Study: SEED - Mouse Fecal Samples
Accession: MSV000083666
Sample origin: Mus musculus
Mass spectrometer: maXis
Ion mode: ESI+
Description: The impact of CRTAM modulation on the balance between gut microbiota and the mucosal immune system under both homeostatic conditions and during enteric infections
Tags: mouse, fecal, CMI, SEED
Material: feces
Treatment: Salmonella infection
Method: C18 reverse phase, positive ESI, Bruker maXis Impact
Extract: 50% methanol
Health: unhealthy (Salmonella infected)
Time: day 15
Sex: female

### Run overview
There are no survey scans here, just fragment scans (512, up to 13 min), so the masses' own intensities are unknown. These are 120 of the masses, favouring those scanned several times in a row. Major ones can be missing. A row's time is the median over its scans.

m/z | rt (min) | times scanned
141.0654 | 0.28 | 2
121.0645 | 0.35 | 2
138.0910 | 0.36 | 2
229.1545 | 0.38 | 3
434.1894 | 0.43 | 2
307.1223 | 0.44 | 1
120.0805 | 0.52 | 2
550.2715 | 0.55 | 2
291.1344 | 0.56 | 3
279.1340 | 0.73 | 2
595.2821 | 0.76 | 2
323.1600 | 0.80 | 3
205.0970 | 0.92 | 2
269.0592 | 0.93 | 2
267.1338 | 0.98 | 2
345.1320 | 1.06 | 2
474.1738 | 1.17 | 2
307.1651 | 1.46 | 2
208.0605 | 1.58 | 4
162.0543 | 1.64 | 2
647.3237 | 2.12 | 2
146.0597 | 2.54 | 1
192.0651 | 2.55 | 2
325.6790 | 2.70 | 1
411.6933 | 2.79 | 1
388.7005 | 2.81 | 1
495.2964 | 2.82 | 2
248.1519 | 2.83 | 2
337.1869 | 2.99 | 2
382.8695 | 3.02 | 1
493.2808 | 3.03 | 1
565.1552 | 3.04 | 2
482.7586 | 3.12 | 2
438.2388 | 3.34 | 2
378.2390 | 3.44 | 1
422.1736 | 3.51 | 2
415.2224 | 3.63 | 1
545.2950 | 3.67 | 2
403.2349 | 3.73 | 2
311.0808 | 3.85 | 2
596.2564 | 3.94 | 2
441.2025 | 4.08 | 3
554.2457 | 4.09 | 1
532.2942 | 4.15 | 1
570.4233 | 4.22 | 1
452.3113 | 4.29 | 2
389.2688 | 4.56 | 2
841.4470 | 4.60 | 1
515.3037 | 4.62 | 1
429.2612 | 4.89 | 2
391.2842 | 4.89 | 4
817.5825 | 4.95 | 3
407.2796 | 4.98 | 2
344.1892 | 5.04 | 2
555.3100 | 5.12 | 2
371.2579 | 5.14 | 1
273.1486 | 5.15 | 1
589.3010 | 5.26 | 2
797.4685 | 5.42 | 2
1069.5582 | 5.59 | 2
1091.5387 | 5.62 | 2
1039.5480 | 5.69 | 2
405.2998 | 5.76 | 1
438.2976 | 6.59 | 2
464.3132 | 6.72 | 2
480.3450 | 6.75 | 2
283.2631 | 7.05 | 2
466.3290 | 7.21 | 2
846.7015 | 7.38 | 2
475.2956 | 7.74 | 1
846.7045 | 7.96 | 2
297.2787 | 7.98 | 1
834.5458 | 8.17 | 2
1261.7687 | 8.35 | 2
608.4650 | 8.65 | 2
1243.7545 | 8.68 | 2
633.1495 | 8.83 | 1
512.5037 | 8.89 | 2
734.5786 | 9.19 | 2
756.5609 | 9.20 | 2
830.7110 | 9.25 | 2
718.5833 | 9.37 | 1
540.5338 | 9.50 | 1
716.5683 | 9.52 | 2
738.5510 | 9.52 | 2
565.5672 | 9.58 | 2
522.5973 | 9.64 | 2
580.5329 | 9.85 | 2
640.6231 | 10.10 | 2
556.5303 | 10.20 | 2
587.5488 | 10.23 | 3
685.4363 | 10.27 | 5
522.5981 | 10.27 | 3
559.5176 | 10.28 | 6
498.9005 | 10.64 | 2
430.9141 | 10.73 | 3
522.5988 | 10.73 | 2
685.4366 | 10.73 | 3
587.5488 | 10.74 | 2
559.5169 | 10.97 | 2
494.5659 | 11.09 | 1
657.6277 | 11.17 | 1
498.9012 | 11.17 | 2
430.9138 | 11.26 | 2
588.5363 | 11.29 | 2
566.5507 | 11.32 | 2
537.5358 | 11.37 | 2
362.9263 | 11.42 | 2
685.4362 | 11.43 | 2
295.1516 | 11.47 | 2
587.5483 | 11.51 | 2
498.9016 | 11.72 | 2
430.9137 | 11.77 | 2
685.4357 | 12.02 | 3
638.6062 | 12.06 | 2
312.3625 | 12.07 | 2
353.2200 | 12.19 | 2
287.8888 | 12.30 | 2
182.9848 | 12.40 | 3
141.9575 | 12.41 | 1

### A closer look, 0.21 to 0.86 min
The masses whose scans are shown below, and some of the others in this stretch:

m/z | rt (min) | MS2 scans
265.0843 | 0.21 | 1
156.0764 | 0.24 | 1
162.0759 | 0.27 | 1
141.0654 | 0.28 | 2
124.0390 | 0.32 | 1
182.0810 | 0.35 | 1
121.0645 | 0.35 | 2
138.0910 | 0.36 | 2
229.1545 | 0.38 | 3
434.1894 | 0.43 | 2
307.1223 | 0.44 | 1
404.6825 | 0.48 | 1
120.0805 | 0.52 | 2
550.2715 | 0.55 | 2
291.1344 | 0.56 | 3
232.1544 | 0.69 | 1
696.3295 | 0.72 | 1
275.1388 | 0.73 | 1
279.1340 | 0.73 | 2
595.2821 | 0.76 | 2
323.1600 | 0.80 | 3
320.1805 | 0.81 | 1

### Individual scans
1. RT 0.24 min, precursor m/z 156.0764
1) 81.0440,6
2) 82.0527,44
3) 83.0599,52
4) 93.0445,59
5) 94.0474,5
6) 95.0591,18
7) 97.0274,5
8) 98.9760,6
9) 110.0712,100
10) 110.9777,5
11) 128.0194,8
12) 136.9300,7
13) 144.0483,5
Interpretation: Putatively histidine (C6H9N3O2, [M+H]+): NC(Cc1cnc[nH]1)C(=O)O. Compound class: Carboxylic acids and derivatives.
Annotated peaks:
  m/z 110.0712 C5H8N3+ histidine immonium
  m/z 93.0445 C5H5N2+
  m/z 83.0599 C4H7N2+ from *Cc1cnc[nH]1
  m/z 81.0440 C4H5N2+ from *Cc1cnc[nH]1

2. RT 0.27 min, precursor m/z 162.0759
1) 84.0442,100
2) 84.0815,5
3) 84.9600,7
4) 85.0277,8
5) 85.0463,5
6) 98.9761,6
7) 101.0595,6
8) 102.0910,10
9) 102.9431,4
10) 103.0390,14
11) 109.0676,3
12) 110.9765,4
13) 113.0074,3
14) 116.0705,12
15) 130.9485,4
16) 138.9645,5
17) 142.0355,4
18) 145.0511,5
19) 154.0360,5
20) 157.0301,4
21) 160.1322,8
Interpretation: C6H12NO4+; most likely C6H11NO4 as [M+H]+. No structure assigned. Estimated probability 0.84. Likely class: Carboxylic acids and derivatives. A better scan would help confirm this.
Annotated peaks:
  m/z 116.0705 C5H10NO2+
  m/z 103.0390 C4H7O3+
  m/z 101.0595 C5H9O2+
  m/z 85.0277 C4H5O2+
  m/z 84.0815 C5H10N+
  m/z 84.0442 C4H6NO+
Structure candidates for C6H11NO4 [M+H]+, most likely first:
  0.21 Glutamic acid gamma methyl ester, COC(=O)CCC(N)C(=O)O
  0.09 methyl glutamate, COC(=O)C(N)CCC(=O)O
  0.70 not listed

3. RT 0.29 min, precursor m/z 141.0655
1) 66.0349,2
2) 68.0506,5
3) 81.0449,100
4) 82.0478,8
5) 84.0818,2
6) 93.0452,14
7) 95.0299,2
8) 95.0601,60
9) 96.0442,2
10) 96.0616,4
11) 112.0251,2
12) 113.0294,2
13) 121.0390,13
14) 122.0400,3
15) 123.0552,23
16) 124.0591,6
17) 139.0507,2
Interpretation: [M+H]+ of C6H8N2O2; best candidate, uncertain: imidazole propionate, O=C(O)CCc1c[nH]cn1. Estimated probability 0.70. Likely class: Azoles.
Annotated peaks:
  m/z 123.0552 C6H7N2O+
  m/z 95.0601 C5H7N2+
  m/z 93.0452 C5H5N2+
  m/z 81.0449 C4H5N2+
Structure candidates for C6H8N2O2 [M+H]+, most likely first:
  0.70 imidazole propionate, O=C(O)CCc1c[nH]cn1
  0.30 not listed

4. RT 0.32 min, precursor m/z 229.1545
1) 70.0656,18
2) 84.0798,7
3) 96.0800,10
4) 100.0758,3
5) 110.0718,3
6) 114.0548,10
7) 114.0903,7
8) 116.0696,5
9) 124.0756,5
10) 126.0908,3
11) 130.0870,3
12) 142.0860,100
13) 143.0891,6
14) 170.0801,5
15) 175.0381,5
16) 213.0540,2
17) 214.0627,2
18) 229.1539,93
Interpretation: [M]+ of C11H21N2O3; best candidate, uncertain: Tmap, CC(C(=O)N1CCCC1C(=O)[O-])[N+](C)(C)C. Estimated probability 0.66.
Annotated peaks:
  m/z 229.1539 precursor
  m/z 170.0801 C8H12NO3+
  m/z 142.0860 C7H12NO2+
  m/z 124.0756 C7H10NO+
  m/z 116.0696 C5H10NO2+
  m/z 114.0903 C6H12NO+
  m/z 114.0548 C5H8NO2+
  m/z 96.0800 C6H10N+
  m/z 84.0798 C5H10N+
  m/z 70.0656 C4H8N+
Structure candidates, most likely first:
  0.66 Tmap, CC(C(=O)N1CCCC1C(=O)[O-])[N+](C)(C)C as [M]+
  0.03 C[N+](C)(C)CCC(=O)N1CCCC1C(=O)O as [M]+ (in silico)
  0.31 not listed

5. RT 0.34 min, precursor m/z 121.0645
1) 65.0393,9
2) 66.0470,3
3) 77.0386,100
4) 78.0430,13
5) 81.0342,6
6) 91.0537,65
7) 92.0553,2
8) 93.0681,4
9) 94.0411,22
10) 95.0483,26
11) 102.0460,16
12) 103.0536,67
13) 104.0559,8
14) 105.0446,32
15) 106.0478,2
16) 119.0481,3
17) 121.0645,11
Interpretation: Composition C8H9O+; not identified further. Estimated probability 1.00.
Annotated peaks:
  m/z 121.0645 precursor
  m/z 103.0536 C8H7+
  m/z 102.0460 C8H6+•
  m/z 95.0483 C6H7O+
  m/z 94.0411 C6H6O+•
  m/z 91.0537 C7H7+
  m/z 81.0342 C5H5O+
  m/z 77.0386 C6H5+
  m/z 65.0393 C5H5+

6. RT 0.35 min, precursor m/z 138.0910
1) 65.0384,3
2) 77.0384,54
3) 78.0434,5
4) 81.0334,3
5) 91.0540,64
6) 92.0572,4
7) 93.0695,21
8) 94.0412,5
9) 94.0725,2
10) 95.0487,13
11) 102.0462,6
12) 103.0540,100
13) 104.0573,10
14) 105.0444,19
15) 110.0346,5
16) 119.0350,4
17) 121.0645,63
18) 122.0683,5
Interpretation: [M+H]+ of Tyramine (C8H11NO); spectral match. c1(O)ccc(CCN)cc1. Class: Benzene and substituted derivatives.
Annotated peaks:
  m/z 121.0645 C8H9O+
  m/z 103.0540 C8H7+
  m/z 95.0487 C6H7O+
  m/z 93.0695 C7H9+
  m/z 91.0540 C7H7+ benzyl/tropylium
  m/z 77.0384 C6H5+ phenyl

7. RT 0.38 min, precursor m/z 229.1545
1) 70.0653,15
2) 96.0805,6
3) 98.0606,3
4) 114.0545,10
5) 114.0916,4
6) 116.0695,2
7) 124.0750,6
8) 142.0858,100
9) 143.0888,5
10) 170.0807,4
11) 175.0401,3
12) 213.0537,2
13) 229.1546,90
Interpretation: [M]+ of C11H21N2O3; best candidate, uncertain: Tmap, CC(C(=O)N1CCCC1C(=O)[O-])[N+](C)(C)C. Estimated probability 0.68.
Annotated peaks:
  m/z 229.1546 precursor
  m/z 170.0807 C8H12NO3+
  m/z 142.0858 C7H12NO2+
  m/z 124.0750 C7H10NO+
  m/z 114.0545 C5H8NO2+
  m/z 96.0805 C6H10N+
  m/z 70.0653 C4H8N+
Structure candidates, most likely first:
  0.68 Tmap, CC(C(=O)N1CCCC1C(=O)[O-])[N+](C)(C)C as [M]+
  0.03 C[N+](C)(C)CCC(=O)N1CCCC1C(=O)O as [M]+ (in silico)
  0.29 not listed

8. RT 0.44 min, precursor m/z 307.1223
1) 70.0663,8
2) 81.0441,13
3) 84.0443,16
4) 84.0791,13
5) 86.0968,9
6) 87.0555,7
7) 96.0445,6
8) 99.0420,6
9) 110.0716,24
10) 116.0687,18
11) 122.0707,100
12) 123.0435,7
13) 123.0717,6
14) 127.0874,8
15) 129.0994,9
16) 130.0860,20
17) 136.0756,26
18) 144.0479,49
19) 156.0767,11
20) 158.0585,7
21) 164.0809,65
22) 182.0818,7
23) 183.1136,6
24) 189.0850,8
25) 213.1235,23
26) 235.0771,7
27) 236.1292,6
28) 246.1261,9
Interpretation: Ion formula probably C14H19N4O2S+. Estimated probability 0.58.
Annotated peaks:
  m/z 164.0809 C8H10N3O+
  m/z 156.0767 C6H10N3O2+
  m/z 144.0479 C6H10NOS+
  m/z 136.0756 C8H10NO+
  m/z 130.0860 C6H12NO2+
  m/z 123.0435 C7H7O2+
  m/z 122.0707 C6H8N3+
  m/z 110.0716 C5H8N3+
  m/z 96.0445 C5H6NO+
  m/z 87.0555 C3H7N2O+
  m/z 86.0968 C5H12N+
  m/z 84.0443 C4H6NO+
  m/z 81.0441 C4H5N2+

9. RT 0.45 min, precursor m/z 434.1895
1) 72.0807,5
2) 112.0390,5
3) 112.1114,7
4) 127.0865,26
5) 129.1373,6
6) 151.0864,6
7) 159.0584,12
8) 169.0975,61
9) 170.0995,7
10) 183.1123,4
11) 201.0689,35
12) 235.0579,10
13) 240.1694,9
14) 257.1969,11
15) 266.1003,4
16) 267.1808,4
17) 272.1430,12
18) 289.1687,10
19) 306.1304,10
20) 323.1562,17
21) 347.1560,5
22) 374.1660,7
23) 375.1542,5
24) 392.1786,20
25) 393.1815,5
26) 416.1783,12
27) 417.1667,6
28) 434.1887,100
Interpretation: C17H32N5O4S2+; most likely C17H31N5O4S2 as [M+H]+. No structure assigned. Estimated probability 0.85. Likely class: Carboxylic acids and derivatives.
Annotated peaks:
  m/z 434.1887 precursor
  m/z 416.1783 C17H30N5O3S2+
  m/z 392.1786 C15H30N5O3S2+
  m/z 374.1660 C15H28N5O2S2+
  m/z 347.1560 C14H27N4O2S2+
  m/z 323.1562 C12H27N4O2S2+
  m/z 306.1304 C12H24N3O2S2+
  m/z 289.1687 C12H25N4O2S+
  m/z 272.1430 C12H22N3O2S+
  m/z 267.1808 C13H23N4O2+
  m/z 257.1969 C12H25N4O2+
  m/z 240.1694 C12H22N3O2+
  m/z 183.1123 C9H15N2O2+
  m/z 169.0975 C8H13N2O2+
  m/z 159.0584 C6H11N2OS+
  m/z 151.0864 C8H11N2O+
  m/z 127.0865 C6H11N2O+
  m/z 112.1114 C7H14N+
  m/z 112.0390 C5H6NO2+
  m/z 72.0807 C4H10N+

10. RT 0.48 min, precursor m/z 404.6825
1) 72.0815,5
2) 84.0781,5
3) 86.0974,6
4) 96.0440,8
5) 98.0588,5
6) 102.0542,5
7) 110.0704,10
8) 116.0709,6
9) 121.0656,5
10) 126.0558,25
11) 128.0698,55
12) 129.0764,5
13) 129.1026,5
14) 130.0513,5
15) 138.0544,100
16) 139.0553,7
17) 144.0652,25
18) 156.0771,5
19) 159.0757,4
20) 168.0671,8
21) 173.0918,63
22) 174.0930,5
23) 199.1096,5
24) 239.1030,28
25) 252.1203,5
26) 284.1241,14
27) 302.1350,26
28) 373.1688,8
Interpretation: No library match. No confident formula. By mass alone: 173.0918 C7H13N2O3+, 144.0652 C6H10NO3+, 138.0544 C7H8NO2+, 116.0709 C5H10NO2+, 96.0440 C5H6NO+.

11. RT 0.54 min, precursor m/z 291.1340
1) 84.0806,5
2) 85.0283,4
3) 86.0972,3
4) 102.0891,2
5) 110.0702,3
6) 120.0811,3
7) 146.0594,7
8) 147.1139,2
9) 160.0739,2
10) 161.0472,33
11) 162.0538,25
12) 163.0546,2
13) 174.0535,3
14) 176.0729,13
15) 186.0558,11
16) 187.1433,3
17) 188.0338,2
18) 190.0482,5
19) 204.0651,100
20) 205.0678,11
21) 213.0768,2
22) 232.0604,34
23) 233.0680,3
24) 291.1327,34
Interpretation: Composition C15H19N2O4+; not identified further. Estimated probability 0.97.
Annotated peaks:
  m/z 291.1327 precursor
  m/z 232.0604 C12H10NO4+
  m/z 204.0651 C11H10NO3+
  m/z 162.0538 C9H8NO2+
  m/z 161.0472 C9H7NO2+•
  m/z 146.0594 C9H8NO+
  m/z 85.0283 C4H5O2+
  m/z 84.0806 C5H10N+
Structure candidates, most likely first:
  0.06 2-(butanoylamino)-3-(5-hydroxy-1H-indol-3-yl)propanoic acid, CCCC(=O)NC(Cc1c[nH]c2ccc(O)cc12)C(=O)O as [M+H]+
  0.05 C[N+](C)(C)CC(O)CC(=O)N1C(=O)C(=O)c2ccccc21 as [M]+ (in silico)
  0.04 C[N+](C)(C)CC(=O)Oc1ccc2[nH]cc(CC(=O)O)c2c1 as [M]+ (in silico)
  0.85 not listed

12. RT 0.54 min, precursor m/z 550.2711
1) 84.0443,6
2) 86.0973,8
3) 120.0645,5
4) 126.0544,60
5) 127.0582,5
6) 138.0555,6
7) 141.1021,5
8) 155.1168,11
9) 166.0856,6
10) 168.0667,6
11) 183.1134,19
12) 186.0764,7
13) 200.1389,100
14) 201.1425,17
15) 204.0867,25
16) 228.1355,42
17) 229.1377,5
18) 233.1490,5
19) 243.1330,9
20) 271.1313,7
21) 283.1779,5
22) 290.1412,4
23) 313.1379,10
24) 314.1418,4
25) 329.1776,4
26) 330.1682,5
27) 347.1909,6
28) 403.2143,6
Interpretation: C22H40N5O11+; most likely C22H39N5O11 as [M+H]+. No structure assigned. Estimated probability 0.99.
Annotated peaks:
  m/z 347.1909 C14H27N4O6+
  m/z 330.1682 C19H24NO4+
  m/z 313.1379 C14H21N2O6+
  m/z 243.1330 C11H19N2O4+
  m/z 233.1490 C10H21N2O4+
  m/z 200.1389 C9H18N3O2+
  m/z 183.1134 C9H15N2O2+
  m/z 166.0856 C9H12NO2+
  m/z 155.1168 C8H15N2O+
  m/z 141.1021 C7H13N2O+
  m/z 138.0555 C7H8NO2+
  m/z 126.0544 C6H8NO2+
  m/z 120.0645 C4H10NO3+
  m/z 84.0443 C4H6NO+
Structure candidates for C22H39N5O11 [M+H]+, most likely first:
  0.07 CC(=O)NC1C(OC(C)C(NC(=O)C(CC(C)C)NC(=O)C(N)CC(N)=O)C(=O)O)OC(CO)C(O)C1O (in silico)
  0.07 CC(=O)NC1C(NC(=O)CC(N)C(=O)NC(CC(C)C)C(=O)NC(C(=O)O)C(C)O)OC(CO)C(O)C1O (in silico)
  0.03 CCC(C)C(NC(=O)C(N)CC(N)=O)C(=O)NC(C(=O)O)C(C)OC1OC(CO)C(O)C(O)C1NC(C)=O (in silico)
  0.83 not listed

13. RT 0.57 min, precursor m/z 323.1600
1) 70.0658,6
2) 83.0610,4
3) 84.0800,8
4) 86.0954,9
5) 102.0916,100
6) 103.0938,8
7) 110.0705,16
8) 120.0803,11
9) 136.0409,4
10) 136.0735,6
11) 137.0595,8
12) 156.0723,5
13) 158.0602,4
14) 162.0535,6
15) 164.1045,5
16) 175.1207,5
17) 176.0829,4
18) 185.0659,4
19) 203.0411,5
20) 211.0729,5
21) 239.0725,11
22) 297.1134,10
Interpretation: Ion formula probably C16H23N2O5+. Estimated probability 0.74.
Annotated peaks:
  m/z 158.0602 C10H8NO+
  m/z 137.0595 C8H9O2+
  m/z 120.0803 C8H10N+
  m/z 102.0916 C5H12NO+
  m/z 86.0954 C5H12N+
  m/z 84.0800 C5H10N+
  m/z 83.0610 C4H7N2+
  m/z 70.0658 C4H8N+

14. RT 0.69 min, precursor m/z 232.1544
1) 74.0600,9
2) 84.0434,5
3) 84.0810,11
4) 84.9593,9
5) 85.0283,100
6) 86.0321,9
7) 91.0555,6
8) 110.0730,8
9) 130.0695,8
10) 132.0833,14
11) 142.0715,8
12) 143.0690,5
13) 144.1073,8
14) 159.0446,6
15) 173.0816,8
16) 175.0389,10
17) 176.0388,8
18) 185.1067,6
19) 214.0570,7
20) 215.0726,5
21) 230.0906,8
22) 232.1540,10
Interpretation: Composition C11H22NO4+; not identified further. Estimated probability 0.99.
Annotated peaks:
  m/z 232.1540 precursor
  m/z 143.0690 C7H11O3+
  m/z 85.0283 C4H5O2+
  m/z 84.0810 C5H10N+
  m/z 84.0434 C4H6NO+
  m/z 74.0600 C3H8NO+

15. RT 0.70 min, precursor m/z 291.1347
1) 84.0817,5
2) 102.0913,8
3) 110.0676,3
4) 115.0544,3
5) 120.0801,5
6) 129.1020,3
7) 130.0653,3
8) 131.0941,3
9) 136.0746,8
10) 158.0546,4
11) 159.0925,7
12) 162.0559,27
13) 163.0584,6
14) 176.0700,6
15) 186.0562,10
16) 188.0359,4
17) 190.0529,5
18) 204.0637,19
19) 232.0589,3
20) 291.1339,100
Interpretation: Ion formula probably C15H19N2O4+.

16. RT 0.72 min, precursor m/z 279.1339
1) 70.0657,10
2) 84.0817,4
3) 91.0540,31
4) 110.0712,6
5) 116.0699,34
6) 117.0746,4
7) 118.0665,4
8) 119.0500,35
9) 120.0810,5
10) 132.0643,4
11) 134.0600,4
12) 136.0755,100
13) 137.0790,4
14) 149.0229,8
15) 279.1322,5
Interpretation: Likely tyrosyl-proline, NC(Cc1ccc(O)cc1)C(=O)N1CCCC1C(=O)O or a close isomer (C14H18N2O4, [M+H]+). Estimated probability 0.76. Likely class: Carboxylic acids and derivatives.
Annotated peaks:
  m/z 279.1322 precursor
  m/z 149.0229 C8H5O3+
  m/z 136.0755 C8H10NO+
  m/z 120.0810 C8H10N+
  m/z 116.0699 C5H10NO2+
  m/z 91.0540 C7H7+
  m/z 70.0657 C4H8N+

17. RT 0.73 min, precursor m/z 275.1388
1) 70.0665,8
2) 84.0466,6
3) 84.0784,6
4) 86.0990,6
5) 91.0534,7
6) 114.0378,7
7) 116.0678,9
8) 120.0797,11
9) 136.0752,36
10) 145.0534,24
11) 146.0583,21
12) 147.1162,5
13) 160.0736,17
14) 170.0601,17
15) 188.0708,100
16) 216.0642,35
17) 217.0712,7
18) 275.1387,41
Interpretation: C15H19N2O3+; most likely C15H18N2O3 as [M+H]+. No structure assigned. Estimated probability 0.76.
Annotated peaks:
  m/z 275.1387 precursor
  m/z 216.0642 C12H10NO3+
  m/z 188.0708 C11H10NO2+
  m/z 170.0601 C11H8NO+
  m/z 147.1162 C11H15+
  m/z 136.0752 C8H10NO+
  m/z 120.0797 C8H10N+
  m/z 91.0534 C7H7+

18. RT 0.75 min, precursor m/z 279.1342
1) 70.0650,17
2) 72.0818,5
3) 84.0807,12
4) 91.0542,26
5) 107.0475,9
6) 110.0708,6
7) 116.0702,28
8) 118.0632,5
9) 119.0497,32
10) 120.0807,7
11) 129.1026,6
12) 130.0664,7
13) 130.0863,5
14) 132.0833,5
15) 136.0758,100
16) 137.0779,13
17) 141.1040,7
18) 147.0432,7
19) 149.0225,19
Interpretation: [M+H]+ of C14H18N2O4: tyrosyl-proline, NC(Cc1ccc(O)cc1)C(=O)N1CCCC1C(=O)O, or an isomer much like it. Estimated probability 0.92. Likely class: Carboxylic acids and derivatives.
Annotated peaks:
  m/z 149.0225 C8H5O3+
  m/z 147.0432 C9H7O2+
  m/z 136.0758 C8H10NO+
  m/z 130.0863 C6H12NO2+
  m/z 129.1026 C6H13N2O+
  m/z 120.0807 C8H10N+
  m/z 119.0497 C8H7O+
  m/z 116.0702 C5H10NO2+
  m/z 91.0542 C7H7+
  m/z 84.0807 C5H10N+
  m/z 70.0650 C4H8N+

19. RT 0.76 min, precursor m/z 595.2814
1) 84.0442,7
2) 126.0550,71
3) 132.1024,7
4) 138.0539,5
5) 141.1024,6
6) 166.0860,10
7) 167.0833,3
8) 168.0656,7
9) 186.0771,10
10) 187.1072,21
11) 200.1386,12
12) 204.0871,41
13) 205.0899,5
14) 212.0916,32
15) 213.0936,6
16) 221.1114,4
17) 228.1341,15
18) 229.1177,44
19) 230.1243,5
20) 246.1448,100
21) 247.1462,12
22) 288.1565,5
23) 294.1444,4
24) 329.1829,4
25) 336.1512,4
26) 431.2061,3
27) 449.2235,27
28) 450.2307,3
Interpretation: C24H43N4O13+; most likely C24H42N4O13 as [M+H]+. No structure assigned. Estimated probability 0.86.
Annotated peaks:
  m/z 449.2235 C18H33N4O9+
  m/z 246.1448 C10H20N3O4+
  m/z 229.1177 C10H17N2O4+
  m/z 228.1341 C10H18N3O3+
  m/z 212.0916 C10H14NO4+
  m/z 204.0871 C8H14NO5+
  m/z 200.1386 C9H18N3O2+
  m/z 187.1072 C8H15N2O3+
  m/z 168.0656 C8H10NO3+
  m/z 166.0860 C9H12NO2+
  m/z 141.1024 C7H13N2O+
  m/z 138.0539 C7H8NO2+
  m/z 132.1024 C6H14NO2+
  m/z 126.0550 C6H8NO2+
  m/z 84.0442 C4H6NO+

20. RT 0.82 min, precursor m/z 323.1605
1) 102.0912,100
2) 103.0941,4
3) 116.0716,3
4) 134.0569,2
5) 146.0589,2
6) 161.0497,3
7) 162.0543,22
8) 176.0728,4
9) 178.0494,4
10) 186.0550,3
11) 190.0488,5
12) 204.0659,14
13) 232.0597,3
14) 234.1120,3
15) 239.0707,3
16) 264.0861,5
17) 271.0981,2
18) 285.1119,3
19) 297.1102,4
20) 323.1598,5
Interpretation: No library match. Ranked ion formulas (unconfirmed): C16H23N2O5+, score 0.21. By mass alone: 102.0912 C5H12NO+.

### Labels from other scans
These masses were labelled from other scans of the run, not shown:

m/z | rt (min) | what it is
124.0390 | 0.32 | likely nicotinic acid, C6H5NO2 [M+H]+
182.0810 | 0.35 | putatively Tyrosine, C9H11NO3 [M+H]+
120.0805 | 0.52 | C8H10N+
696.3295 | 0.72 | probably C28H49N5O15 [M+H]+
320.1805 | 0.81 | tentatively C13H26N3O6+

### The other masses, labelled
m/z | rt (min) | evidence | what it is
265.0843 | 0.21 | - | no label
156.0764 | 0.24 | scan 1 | putatively histidine, C6H9N3O2 [M+H]+
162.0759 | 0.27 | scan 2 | probably C6H11NO4 [M+H]+
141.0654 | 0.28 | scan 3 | tentatively imidazole propionate, C6H8N2O2 [M+H]+
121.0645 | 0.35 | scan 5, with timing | probably [M+H-NH3]+ of the molecule that gives 138.0910 (putatively Tyramine)
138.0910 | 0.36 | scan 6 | putatively Tyramine, C8H11NO [M+H]+
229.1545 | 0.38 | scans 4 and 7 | tentatively Tmap, C11H21N2O3 [M]+
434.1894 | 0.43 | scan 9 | probably C17H31N5O4S2 [M+H]+
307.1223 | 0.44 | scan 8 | tentatively C14H19N4O2S+
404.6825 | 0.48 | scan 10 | no label
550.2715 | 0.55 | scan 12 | probably C22H39N5O11 [M+H]+
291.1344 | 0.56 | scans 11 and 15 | C15H19N2O4+
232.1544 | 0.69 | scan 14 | C11H22NO4+
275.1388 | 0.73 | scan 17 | probably C15H18N2O3 [M+H]+
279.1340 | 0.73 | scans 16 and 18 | likely tyrosyl-proline or an isomer, C14H18N2O4 [M+H]+
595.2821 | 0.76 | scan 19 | probably C24H42N4O13 [M+H]+
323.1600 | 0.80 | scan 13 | tentatively C16H23N2O5+

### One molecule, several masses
- At 0.36 min, 2 masses probably come from one molecule, putatively Tyramine (C8H11NO): 138.0910 [M+H]+ and 121.0645 [M+H-NH3]+.